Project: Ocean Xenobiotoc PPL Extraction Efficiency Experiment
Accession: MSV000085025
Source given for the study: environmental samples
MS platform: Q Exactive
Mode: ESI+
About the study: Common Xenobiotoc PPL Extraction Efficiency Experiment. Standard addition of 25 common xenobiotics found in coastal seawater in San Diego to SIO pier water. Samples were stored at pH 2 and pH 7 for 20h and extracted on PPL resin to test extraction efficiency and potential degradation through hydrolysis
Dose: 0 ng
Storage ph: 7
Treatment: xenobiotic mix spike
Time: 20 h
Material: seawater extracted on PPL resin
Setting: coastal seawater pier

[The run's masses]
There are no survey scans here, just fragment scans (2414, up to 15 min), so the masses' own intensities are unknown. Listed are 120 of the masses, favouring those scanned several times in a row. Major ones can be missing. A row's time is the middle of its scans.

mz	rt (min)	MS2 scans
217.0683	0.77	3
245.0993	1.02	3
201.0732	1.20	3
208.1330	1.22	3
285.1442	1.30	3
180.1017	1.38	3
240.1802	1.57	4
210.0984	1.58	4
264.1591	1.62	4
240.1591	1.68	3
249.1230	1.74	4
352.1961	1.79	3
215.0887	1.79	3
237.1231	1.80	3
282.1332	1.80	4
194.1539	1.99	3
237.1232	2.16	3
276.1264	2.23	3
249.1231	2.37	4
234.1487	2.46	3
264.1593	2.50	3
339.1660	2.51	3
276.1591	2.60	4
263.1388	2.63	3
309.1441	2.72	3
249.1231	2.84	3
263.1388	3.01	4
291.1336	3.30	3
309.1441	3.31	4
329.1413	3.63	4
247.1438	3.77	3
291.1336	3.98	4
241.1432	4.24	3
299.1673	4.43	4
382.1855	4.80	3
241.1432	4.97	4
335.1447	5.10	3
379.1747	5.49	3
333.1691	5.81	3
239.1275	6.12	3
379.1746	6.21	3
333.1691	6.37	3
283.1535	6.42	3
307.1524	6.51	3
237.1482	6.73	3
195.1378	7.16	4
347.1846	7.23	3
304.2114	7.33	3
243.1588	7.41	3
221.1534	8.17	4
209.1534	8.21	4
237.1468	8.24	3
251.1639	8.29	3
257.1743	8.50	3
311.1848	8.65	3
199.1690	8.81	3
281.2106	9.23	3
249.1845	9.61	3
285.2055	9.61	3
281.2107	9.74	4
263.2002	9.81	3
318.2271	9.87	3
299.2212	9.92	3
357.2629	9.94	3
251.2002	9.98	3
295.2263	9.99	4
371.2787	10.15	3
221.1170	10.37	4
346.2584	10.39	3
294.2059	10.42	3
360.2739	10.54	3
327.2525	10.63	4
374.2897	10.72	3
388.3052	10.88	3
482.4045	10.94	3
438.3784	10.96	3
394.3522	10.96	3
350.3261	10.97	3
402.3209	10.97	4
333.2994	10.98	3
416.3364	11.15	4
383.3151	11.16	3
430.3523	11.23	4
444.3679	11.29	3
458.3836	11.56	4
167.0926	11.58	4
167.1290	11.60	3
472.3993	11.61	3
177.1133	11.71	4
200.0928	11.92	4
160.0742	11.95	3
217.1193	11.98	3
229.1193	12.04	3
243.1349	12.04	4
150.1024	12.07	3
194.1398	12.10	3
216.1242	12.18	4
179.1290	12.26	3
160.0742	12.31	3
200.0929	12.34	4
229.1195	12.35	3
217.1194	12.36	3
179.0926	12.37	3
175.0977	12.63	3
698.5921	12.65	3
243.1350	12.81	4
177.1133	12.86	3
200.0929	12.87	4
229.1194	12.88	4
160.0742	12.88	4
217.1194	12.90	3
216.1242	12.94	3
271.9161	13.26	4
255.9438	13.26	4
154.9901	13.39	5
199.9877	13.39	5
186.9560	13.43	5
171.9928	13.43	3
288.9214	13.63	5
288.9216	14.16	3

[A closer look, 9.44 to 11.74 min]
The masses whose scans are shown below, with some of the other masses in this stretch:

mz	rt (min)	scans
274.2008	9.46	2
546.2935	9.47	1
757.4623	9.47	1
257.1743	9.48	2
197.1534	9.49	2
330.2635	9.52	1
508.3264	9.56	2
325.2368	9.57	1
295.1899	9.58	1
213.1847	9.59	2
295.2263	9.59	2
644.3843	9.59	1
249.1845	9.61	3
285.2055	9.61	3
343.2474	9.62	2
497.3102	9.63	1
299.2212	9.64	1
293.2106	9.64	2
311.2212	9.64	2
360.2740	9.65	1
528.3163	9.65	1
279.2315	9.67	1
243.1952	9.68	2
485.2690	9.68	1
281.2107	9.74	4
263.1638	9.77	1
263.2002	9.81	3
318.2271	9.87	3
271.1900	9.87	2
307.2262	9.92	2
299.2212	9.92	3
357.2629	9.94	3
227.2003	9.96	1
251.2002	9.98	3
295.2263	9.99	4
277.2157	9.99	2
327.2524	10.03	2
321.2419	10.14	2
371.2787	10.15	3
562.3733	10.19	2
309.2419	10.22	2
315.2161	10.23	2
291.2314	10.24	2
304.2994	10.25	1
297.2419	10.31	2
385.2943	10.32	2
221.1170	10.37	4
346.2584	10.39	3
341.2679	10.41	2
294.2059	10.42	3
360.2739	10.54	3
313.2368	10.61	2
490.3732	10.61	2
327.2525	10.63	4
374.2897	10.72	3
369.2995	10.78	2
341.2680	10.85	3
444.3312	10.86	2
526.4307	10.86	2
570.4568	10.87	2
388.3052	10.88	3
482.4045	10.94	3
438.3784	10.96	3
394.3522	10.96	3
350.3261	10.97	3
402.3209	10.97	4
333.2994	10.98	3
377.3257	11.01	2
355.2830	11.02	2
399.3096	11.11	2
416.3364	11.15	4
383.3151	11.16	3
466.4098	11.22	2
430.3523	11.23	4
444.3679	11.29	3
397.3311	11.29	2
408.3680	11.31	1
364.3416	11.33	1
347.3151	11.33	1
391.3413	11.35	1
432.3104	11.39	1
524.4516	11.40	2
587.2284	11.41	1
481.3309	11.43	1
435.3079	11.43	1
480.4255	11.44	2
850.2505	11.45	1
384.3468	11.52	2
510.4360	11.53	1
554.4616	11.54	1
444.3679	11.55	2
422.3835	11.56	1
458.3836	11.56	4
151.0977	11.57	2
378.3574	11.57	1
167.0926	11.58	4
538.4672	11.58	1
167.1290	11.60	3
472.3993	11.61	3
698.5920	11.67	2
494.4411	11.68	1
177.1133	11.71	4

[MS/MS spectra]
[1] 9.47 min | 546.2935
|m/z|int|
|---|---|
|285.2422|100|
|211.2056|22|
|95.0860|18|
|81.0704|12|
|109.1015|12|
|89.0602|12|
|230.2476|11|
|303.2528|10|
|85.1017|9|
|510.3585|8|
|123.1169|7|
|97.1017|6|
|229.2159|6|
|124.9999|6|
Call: Tentatively the lipid SQMG 14:0 (C23H44O11S, [M+NH4]+).

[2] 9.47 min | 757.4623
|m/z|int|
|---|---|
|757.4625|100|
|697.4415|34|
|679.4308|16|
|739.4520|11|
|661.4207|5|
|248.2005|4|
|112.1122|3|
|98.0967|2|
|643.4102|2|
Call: Ion C42H65N2O10+, likely [M+H]+ of C42H64N2O10; structure open.

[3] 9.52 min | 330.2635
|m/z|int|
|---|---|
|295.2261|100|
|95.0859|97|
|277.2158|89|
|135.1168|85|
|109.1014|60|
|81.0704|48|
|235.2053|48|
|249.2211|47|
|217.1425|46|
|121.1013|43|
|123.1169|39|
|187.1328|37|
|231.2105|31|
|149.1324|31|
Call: Ion C18H36NO4+, likely [M+NH4]+ of C18H32O4; structure open.

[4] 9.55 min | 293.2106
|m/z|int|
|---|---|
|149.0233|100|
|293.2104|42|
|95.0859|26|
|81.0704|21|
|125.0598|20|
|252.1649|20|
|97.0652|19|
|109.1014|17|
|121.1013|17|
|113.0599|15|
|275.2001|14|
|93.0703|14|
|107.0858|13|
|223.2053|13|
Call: Ion formula C18H29O3+; adduct and structure open.

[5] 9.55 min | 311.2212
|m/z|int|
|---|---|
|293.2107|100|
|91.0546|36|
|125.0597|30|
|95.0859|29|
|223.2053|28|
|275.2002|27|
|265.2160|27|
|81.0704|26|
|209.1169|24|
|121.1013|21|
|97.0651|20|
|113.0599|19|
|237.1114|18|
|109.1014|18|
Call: Ion formula C18H31O4+; adduct and structure open.

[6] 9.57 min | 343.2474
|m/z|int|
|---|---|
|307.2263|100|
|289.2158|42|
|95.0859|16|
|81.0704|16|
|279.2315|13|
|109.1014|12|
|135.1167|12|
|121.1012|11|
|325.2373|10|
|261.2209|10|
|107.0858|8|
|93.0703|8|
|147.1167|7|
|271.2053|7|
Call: Ion C19H35O5+, likely [M+H]+ of C19H34O5; structure open.

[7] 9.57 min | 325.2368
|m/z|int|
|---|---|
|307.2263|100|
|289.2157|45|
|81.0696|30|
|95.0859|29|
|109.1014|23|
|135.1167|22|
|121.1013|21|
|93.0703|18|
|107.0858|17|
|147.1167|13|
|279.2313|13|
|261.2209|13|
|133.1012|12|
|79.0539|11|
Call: Appears at about the same time as scan 6, and together they fit one molecule, C19H34O5, as [M+H]+ there and [M+H-H2O]+ here. So this ion is probably C19H33O4+.

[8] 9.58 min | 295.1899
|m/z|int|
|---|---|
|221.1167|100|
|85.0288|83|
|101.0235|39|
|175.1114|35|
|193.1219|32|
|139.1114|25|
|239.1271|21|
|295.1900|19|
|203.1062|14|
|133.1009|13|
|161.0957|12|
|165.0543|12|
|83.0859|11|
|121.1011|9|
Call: Ion C17H27O4+, likely [M+H]+ of C17H26O4; structure open.

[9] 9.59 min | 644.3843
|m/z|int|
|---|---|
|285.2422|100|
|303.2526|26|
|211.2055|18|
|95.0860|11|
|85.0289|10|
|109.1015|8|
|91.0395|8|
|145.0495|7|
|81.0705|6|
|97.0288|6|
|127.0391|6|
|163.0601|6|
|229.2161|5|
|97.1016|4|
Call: Best ion formula, uncertain: C29H58NO14+.

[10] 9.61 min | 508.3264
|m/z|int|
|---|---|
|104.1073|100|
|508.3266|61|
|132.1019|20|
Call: [M+H]+ of C28H45NO7; probably CCC=CCC=CCC=CCC=CCC=CCC(=O)OCC(O)COC(OCC[N+](C)(C)C)C(=O)[O-] or a near isomer.

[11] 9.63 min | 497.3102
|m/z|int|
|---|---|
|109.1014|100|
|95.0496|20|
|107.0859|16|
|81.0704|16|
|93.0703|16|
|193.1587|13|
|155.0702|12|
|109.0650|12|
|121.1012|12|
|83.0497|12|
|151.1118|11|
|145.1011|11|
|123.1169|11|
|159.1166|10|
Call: Ion C27H45O8+, likely [M+H]+ of C27H44O8; structure open.

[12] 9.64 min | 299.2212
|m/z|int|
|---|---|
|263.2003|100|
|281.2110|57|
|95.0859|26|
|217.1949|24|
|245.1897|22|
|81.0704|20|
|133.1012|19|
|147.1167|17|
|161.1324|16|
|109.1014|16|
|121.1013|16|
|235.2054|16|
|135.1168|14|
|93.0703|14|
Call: Ion formula C17H31O4+; adduct and structure open.

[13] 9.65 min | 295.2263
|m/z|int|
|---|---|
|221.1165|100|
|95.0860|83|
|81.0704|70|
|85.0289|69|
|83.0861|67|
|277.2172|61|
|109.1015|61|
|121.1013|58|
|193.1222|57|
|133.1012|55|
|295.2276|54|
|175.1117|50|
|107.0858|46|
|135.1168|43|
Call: Appears at about the same time as scan 3, and together they fit one molecule, C18H32O4, as [M+NH4]+ there and [M+H-H2O]+ here. The ion is then C18H31O3+.

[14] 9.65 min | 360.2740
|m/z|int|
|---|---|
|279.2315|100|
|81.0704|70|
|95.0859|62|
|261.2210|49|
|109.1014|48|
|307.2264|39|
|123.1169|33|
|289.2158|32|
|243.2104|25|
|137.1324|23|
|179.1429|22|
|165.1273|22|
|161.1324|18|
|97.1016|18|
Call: Elutes with scan 6, and the two masses fit one molecule, C19H34O5, as [M+H]+ there and [M+NH4]+ here. That would make the ion C19H38NO5+.

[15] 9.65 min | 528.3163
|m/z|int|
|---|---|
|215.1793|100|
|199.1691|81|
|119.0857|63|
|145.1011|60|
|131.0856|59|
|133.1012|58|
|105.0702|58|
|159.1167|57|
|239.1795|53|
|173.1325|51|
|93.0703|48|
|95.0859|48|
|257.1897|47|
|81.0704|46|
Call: Best ion formula, uncertain: C27H46NO9+.

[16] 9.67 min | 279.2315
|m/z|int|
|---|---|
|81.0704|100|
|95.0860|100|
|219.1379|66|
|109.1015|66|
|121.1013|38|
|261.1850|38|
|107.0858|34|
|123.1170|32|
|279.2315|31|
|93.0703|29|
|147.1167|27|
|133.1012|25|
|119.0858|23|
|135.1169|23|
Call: Probably FA 18:3, C18H30O2, as [M+H]+.

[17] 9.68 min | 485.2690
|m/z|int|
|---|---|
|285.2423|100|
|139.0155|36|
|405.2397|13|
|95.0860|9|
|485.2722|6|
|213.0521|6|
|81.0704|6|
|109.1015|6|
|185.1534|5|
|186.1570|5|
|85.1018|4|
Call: By mass alone: 109.1015 C8H13+, 95.0860 C7H11+, 81.0704 C6H9+.

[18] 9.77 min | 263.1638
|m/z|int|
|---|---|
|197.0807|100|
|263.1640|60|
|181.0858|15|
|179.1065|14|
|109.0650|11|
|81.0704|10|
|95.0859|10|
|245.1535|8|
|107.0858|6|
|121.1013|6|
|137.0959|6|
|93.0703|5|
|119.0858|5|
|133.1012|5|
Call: Ion formula C16H23O3+; adduct and structure open.

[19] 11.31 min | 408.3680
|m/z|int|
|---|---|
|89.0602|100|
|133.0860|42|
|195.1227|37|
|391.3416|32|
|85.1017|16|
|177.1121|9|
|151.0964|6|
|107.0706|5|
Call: [M+NH4]+ of C22H46O5; a weak lead is 2-[2-[2-(2-tetradecoxyethoxy)ethoxy]ethoxy]ethanol, CCCCCCCCCCCCCCOCCOCCOCCOCCO or something close to it. Likely class: Organooxygen compounds.

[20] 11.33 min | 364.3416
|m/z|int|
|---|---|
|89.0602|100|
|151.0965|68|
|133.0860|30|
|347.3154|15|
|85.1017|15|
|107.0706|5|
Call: [M+NH4]+ of C20H42O4; a weak lead is 2-[2-(2-tetradecoxyethoxy)ethoxy]ethanol, CCCCCCCCCCCCCCOCCOCCOCCO or something close to it.

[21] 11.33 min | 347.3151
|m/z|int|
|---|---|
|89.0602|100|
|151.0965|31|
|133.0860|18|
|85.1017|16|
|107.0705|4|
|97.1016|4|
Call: Elutes with scan 20, and the two masses fit one molecule, C20H42O4, as [M+NH4]+ there and [M+H]+ here. [M+H]+ of C20H42O4; probably 2-[2-(2-tetradecoxyethoxy)ethoxy]ethanol, CCCCCCCCCCCCCCOCCOCCOCCO or a near isomer.

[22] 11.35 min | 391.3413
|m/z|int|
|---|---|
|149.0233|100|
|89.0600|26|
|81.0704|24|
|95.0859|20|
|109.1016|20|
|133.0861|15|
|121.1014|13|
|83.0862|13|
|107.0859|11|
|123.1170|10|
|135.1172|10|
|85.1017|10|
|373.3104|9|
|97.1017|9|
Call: Elutes with scan 19, and the two masses fit one molecule, C22H46O5, as [M+NH4]+ there and [M+H]+ here. So this ion is probably C22H47O5+.
Structure candidates for C22H46O5 [M+H]+, most likely first: 2-[2-[2-(2-tetradecoxyethoxy)ethoxy]ethoxy]ethanol, CCCCCCCCCCCCCCOCCOCCOCCOCCO: 0.27; other: 0.73

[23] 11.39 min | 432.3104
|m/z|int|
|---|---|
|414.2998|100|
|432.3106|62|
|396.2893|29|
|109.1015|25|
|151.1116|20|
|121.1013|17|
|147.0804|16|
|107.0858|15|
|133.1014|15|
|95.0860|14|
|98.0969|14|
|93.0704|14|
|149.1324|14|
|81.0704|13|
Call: Ion formula C26H42NO4+; adduct and structure open.

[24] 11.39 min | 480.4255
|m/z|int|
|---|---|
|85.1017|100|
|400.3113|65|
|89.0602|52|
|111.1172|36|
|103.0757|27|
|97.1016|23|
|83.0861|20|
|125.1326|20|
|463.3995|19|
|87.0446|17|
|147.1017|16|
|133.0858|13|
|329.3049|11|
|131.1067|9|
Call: Ion C26H58NO6+, likely [M+NH4]+ of C26H54O6; structure open.

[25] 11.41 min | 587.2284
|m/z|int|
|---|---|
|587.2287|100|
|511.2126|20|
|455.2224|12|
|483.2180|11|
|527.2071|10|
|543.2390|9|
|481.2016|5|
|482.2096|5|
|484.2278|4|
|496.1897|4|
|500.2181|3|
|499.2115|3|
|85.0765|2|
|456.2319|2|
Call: Ion C35H31N4O5+, likely [M+H]+ of C35H30N4O5; structure open.
Structure candidates for C35H30N4O5 [M+H]+, most likely first: C=CC1=C(C)c2cc3[nH]c(c(C=CC(=O)O)c3C)c3c4nc(cc5[nH]c(cc1n2)c(C)c5C=C)C(C)=C4C(=O)C3C(=O)OC: 0.44; other: 0.56

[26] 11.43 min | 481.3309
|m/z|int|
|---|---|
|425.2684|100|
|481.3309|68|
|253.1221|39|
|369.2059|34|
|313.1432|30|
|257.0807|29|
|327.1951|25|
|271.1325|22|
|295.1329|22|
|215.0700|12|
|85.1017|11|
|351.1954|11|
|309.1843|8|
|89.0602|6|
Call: Best ion formula, uncertain: C31H45O4+.

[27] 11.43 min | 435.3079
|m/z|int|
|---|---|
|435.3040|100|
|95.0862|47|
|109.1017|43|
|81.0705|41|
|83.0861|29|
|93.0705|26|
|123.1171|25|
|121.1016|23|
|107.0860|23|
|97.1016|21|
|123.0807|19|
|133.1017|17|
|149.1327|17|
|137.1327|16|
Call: Candidate ion formulas, none certain: C24H44NaO5+ 0.18. By mass alone: 109.1017 C8H13+, 95.0862 C7H11+, 93.0705 C7H9+, 83.0861 C6H11+, 81.0705 C6H9+.

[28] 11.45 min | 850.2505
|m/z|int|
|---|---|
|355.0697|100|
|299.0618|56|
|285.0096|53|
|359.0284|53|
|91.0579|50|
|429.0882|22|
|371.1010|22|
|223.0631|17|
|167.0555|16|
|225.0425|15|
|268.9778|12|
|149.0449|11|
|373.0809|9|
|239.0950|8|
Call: Likely siloxane background ion.

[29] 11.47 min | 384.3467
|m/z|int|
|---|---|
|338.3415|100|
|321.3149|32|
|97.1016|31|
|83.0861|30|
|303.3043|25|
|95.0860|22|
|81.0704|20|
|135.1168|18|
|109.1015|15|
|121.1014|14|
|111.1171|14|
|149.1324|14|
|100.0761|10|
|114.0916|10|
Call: Ion C23H46NO3+, likely [M+H]+ of C23H45NO3; structure open.
Structure candidates for C23H45NO3 [M+H]+, most likely first: 23-amino-23-oxotricosanoic acid, NC(=O)CCCCCCCCCCCCCCCCCCCCCC(=O)O: 0.14; other: 0.86

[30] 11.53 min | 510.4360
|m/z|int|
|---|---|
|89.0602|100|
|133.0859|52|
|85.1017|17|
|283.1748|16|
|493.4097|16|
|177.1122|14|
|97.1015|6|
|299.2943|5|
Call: [M+NH4]+ of C27H56O7; a weak lead is CCCCCCCCCCCCCCCOCCOCCOCCOCCOCCOCCO or something close to it. Likely class: Organooxygen compounds.

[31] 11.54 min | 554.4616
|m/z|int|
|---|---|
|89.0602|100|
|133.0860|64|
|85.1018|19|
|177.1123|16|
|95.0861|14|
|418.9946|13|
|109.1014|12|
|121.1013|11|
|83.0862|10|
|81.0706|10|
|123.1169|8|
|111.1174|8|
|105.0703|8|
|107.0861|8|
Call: Ion C29H64NO8+, likely [M+NH4]+ of C29H60O8; structure open. Likely class: Organooxygen compounds. This scan alone may not settle the call.
Structure candidates for C29H60O8 [M+NH4]+, most likely first: CCCCCCCCOCC(C)OCC(C)OCC(C)OCC(C)OCC(C)OCC(C)OCC(C)O (in silico): 0.10; other: 0.90

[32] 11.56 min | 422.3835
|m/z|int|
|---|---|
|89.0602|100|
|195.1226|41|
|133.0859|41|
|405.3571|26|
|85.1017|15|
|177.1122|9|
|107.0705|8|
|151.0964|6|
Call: [M+NH4]+ of C23H48O5; a weak lead is 2-[2-[2-(2-pentadecoxyethoxy)ethoxy]ethoxy]ethanol, CCCCCCCCCCCCCCCOCCOCCOCCOCCO or something close to it.

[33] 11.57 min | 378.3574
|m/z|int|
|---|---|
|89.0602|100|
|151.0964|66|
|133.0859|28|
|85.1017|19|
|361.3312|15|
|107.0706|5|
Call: [M+NH4]+ of C21H44O4; a weak lead is 2-[2-(2-pentadecoxyethoxy)ethoxy]ethanol, CCCCCCCCCCCCCCCOCCOCCOCCO or something close to it. Likely class: Organooxygen compounds.

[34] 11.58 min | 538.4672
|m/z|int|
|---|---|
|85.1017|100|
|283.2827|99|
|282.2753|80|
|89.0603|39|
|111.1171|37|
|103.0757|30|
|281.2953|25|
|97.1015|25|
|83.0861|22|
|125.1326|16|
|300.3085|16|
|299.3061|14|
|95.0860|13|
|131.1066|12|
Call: Ion C29H64NO7+, likely [M+NH4]+ of C29H60O7; structure open. This scan alone may not settle the call.

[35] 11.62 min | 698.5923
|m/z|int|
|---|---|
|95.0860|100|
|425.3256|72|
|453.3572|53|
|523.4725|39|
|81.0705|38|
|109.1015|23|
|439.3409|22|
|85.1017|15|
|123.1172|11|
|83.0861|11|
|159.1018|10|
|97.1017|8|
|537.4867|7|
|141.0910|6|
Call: Best ion formula, uncertain: C41H80NO7+.

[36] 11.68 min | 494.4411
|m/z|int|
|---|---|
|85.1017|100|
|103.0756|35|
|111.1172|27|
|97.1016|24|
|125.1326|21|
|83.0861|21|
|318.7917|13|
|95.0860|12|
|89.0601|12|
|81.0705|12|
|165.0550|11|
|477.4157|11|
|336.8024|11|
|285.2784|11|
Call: Losses from the precursor: NH3 to 477.4157. By mass alone: 125.1326 C9H17+, 111.1172 C8H15+, 103.0756 C5H11O2+, 97.1016 C7H13+, 85.1017 C6H13+.

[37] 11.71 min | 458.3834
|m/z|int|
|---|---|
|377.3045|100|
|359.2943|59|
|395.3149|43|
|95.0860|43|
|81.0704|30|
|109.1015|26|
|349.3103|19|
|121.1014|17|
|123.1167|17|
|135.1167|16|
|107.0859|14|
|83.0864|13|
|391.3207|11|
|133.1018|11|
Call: Ion C26H52NO5+, likely [M+NH4]+ of C26H48O5; structure open.

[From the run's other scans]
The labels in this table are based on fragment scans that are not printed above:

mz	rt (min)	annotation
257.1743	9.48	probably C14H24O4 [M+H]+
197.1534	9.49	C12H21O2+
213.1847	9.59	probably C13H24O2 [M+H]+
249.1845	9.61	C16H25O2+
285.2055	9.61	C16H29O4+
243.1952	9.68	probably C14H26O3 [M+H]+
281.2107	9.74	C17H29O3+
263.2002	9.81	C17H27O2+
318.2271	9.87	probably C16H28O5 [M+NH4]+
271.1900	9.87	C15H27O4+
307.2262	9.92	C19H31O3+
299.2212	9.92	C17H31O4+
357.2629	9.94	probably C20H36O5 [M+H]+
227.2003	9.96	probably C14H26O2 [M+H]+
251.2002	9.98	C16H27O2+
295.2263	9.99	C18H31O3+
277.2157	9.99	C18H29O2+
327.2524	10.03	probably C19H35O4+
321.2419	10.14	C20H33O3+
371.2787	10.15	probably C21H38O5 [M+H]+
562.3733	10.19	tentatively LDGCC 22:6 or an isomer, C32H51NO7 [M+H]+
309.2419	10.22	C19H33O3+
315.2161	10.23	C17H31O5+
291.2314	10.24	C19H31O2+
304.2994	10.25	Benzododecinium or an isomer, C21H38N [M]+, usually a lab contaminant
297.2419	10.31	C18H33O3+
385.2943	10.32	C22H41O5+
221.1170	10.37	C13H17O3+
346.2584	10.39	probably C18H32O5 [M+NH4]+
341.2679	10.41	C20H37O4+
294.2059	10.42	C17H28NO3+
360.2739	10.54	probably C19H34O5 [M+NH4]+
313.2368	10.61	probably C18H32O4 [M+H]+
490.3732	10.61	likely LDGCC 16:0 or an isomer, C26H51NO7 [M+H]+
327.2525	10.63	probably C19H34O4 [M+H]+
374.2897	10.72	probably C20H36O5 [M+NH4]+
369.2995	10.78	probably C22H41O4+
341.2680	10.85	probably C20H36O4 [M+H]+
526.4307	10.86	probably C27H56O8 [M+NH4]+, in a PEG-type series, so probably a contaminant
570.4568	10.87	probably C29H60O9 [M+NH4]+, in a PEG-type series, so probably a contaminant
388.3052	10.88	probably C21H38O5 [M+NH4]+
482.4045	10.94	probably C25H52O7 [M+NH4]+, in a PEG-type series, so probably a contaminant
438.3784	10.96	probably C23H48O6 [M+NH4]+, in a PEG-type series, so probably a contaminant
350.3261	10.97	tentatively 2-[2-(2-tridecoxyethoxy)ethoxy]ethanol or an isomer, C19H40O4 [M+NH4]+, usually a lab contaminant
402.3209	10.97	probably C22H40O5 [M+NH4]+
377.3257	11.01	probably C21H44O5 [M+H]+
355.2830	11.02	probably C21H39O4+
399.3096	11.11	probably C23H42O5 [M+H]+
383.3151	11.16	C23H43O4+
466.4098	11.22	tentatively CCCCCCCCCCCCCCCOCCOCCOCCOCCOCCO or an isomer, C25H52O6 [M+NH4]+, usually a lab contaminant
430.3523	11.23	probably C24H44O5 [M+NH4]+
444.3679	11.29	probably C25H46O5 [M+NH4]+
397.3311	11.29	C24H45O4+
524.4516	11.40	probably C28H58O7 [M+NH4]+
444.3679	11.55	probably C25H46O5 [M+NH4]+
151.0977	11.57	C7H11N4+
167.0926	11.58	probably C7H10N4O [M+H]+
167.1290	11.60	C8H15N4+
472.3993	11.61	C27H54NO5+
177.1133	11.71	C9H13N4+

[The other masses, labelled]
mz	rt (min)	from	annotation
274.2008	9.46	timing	probably [M+NH4]+ of the molecule that gives 257.1743 (C14H24O4)
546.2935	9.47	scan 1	tentatively SQMG 14:0, C23H44O11S [M+NH4]+
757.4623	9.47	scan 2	probably C42H64N2O10 [M+H]+
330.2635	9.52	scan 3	probably C18H32O4 [M+NH4]+
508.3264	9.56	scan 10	likely CCC=CCC=CCC=CCC=CCC=CCC(=O)OCC(O)COC(OCC[N+](C)(C)C)C(=O)[O-] or an isomer, C28H45NO7 [M+H]+
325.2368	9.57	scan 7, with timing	probably [M+H-H2O]+ of the molecule that gives 343.2474 (C19H34O5)
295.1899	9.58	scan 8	probably C17H26O4 [M+H]+
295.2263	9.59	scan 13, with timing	probably [M+H-H2O]+ of the molecule that gives 330.2635 (C18H32O4)
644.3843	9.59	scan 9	tentatively C29H58NO14+
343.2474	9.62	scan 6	probably C19H34O5 [M+H]+
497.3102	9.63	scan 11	probably C27H44O8 [M+H]+
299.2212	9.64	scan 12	C17H31O4+
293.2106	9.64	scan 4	C18H29O3+
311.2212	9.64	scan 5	C18H31O4+
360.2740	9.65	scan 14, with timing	probably [M+NH4]+ of the molecule that gives 343.2474 (C19H34O5)
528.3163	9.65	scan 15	tentatively C27H46NO9+
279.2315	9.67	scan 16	likely FA 18:3, C18H30O2 [M+H]+
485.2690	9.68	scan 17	unassigned
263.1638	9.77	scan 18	probably C16H23O3+
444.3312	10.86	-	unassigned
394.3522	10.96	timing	probably [M+NH4]+ of the molecule that gives 377.3257 (C21H44O5)
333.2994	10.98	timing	probably [M+H]+ of the molecule that gives 350.3261 (tentatively 2-[2-(2-tridecoxyethoxy)ethoxy]ethanol or an isomer), usually a lab contaminant
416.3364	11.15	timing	probably [M+NH4]+ of the molecule that gives 399.3096 (C23H42O5)
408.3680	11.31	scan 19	tentatively 2-[2-[2-(2-tetradecoxyethoxy)ethoxy]ethoxy]ethanol or an isomer, C22H46O5 [M+NH4]+, usually a lab contaminant
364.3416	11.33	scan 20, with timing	probably [M+NH4]+ of the molecule that gives 347.3151 (likely 2-[2-(2-tetradecoxyethoxy)ethoxy]ethanol or an isomer), usually a lab contaminant
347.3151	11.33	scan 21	likely 2-[2-(2-tetradecoxyethoxy)ethoxy]ethanol or an isomer, C20H42O4 [M+H]+, usually a lab contaminant
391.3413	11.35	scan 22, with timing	probably [M+H]+ of the molecule that gives 408.3680 (C22H46O5), usually a lab contaminant
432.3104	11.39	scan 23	C26H42NO4+
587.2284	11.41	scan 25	probably C35H30N4O5 [M+H]+
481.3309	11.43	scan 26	tentatively C31H45O4+
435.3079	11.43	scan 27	unassigned
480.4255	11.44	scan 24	probably C26H54O6 [M+NH4]+
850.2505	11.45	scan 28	probably a siloxane background ion
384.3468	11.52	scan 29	probably C23H45NO3 [M+H]+
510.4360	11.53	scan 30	tentatively CCCCCCCCCCCCCCCOCCOCCOCCOCCOCCOCCO or an isomer, C27H56O7 [M+NH4]+, usually a lab contaminant
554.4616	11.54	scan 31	probably C29H60O8 [M+NH4]+, in a PEG-type series, so probably a contaminant
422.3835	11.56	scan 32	tentatively 2-[2-[2-(2-pentadecoxyethoxy)ethoxy]ethoxy]ethanol or an isomer, C23H48O5 [M+NH4]+, usually a lab contaminant
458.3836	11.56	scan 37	probably C26H48O5 [M+NH4]+
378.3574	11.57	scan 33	tentatively 2-[2-(2-pentadecoxyethoxy)ethoxy]ethanol or an isomer, C21H44O4 [M+NH4]+, usually a lab contaminant
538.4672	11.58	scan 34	probably C29H60O7 [M+NH4]+
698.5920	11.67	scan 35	tentatively C41H80NO7+
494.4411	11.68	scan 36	unassigned

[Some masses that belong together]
- At 9.48 min, 2 masses probably come from one molecule, C14H24O4: 257.1743 [M+H]+ and 274.2008 [M+NH4]+.
- At 9.52 min, 2 masses probably come from one molecule, C18H32O4: 330.2635 [M+NH4]+ and 295.2263 [M+H-H2O]+.
- At 9.62 min, 3 masses probably come from one molecule, C19H34O5: 343.2474 [M+H]+, 360.2740 [M+NH4]+ and 325.2368 [M+H-H2O]+.
- At 10.97 min, 2 masses probably come from one molecule, tentatively 2-[2-(2-tridecoxyethoxy)ethoxy]ethanol or an isomer (C19H40O4), usually a lab contaminant: 350.3261 [M+NH4]+ and 333.2994 [M+H]+.
- At 11.01 min, 2 masses probably come from one molecule, C21H44O5: 377.3257 [M+H]+ and 394.3522 [M+NH4]+.
- At 11.11 min, 2 masses probably come from one molecule, C23H42O5: 399.3096 [M+H]+ and 416.3364 [M+NH4]+.
- At 11.31 min, 2 masses probably come from one molecule, tentatively 2-[2-[2-(2-tetradecoxyethoxy)ethoxy]ethoxy]ethanol or an isomer (C22H46O5), usually a lab contaminant: 408.3680 [M+NH4]+ and 391.3413 [M+H]+.
- At 11.33 min, 2 masses probably come from one molecule, likely 2-[2-(2-tetradecoxyethoxy)ethoxy]ethanol or an isomer (C20H42O4), usually a lab contaminant: 347.3151 [M+H]+ and 364.3416 [M+NH4]+.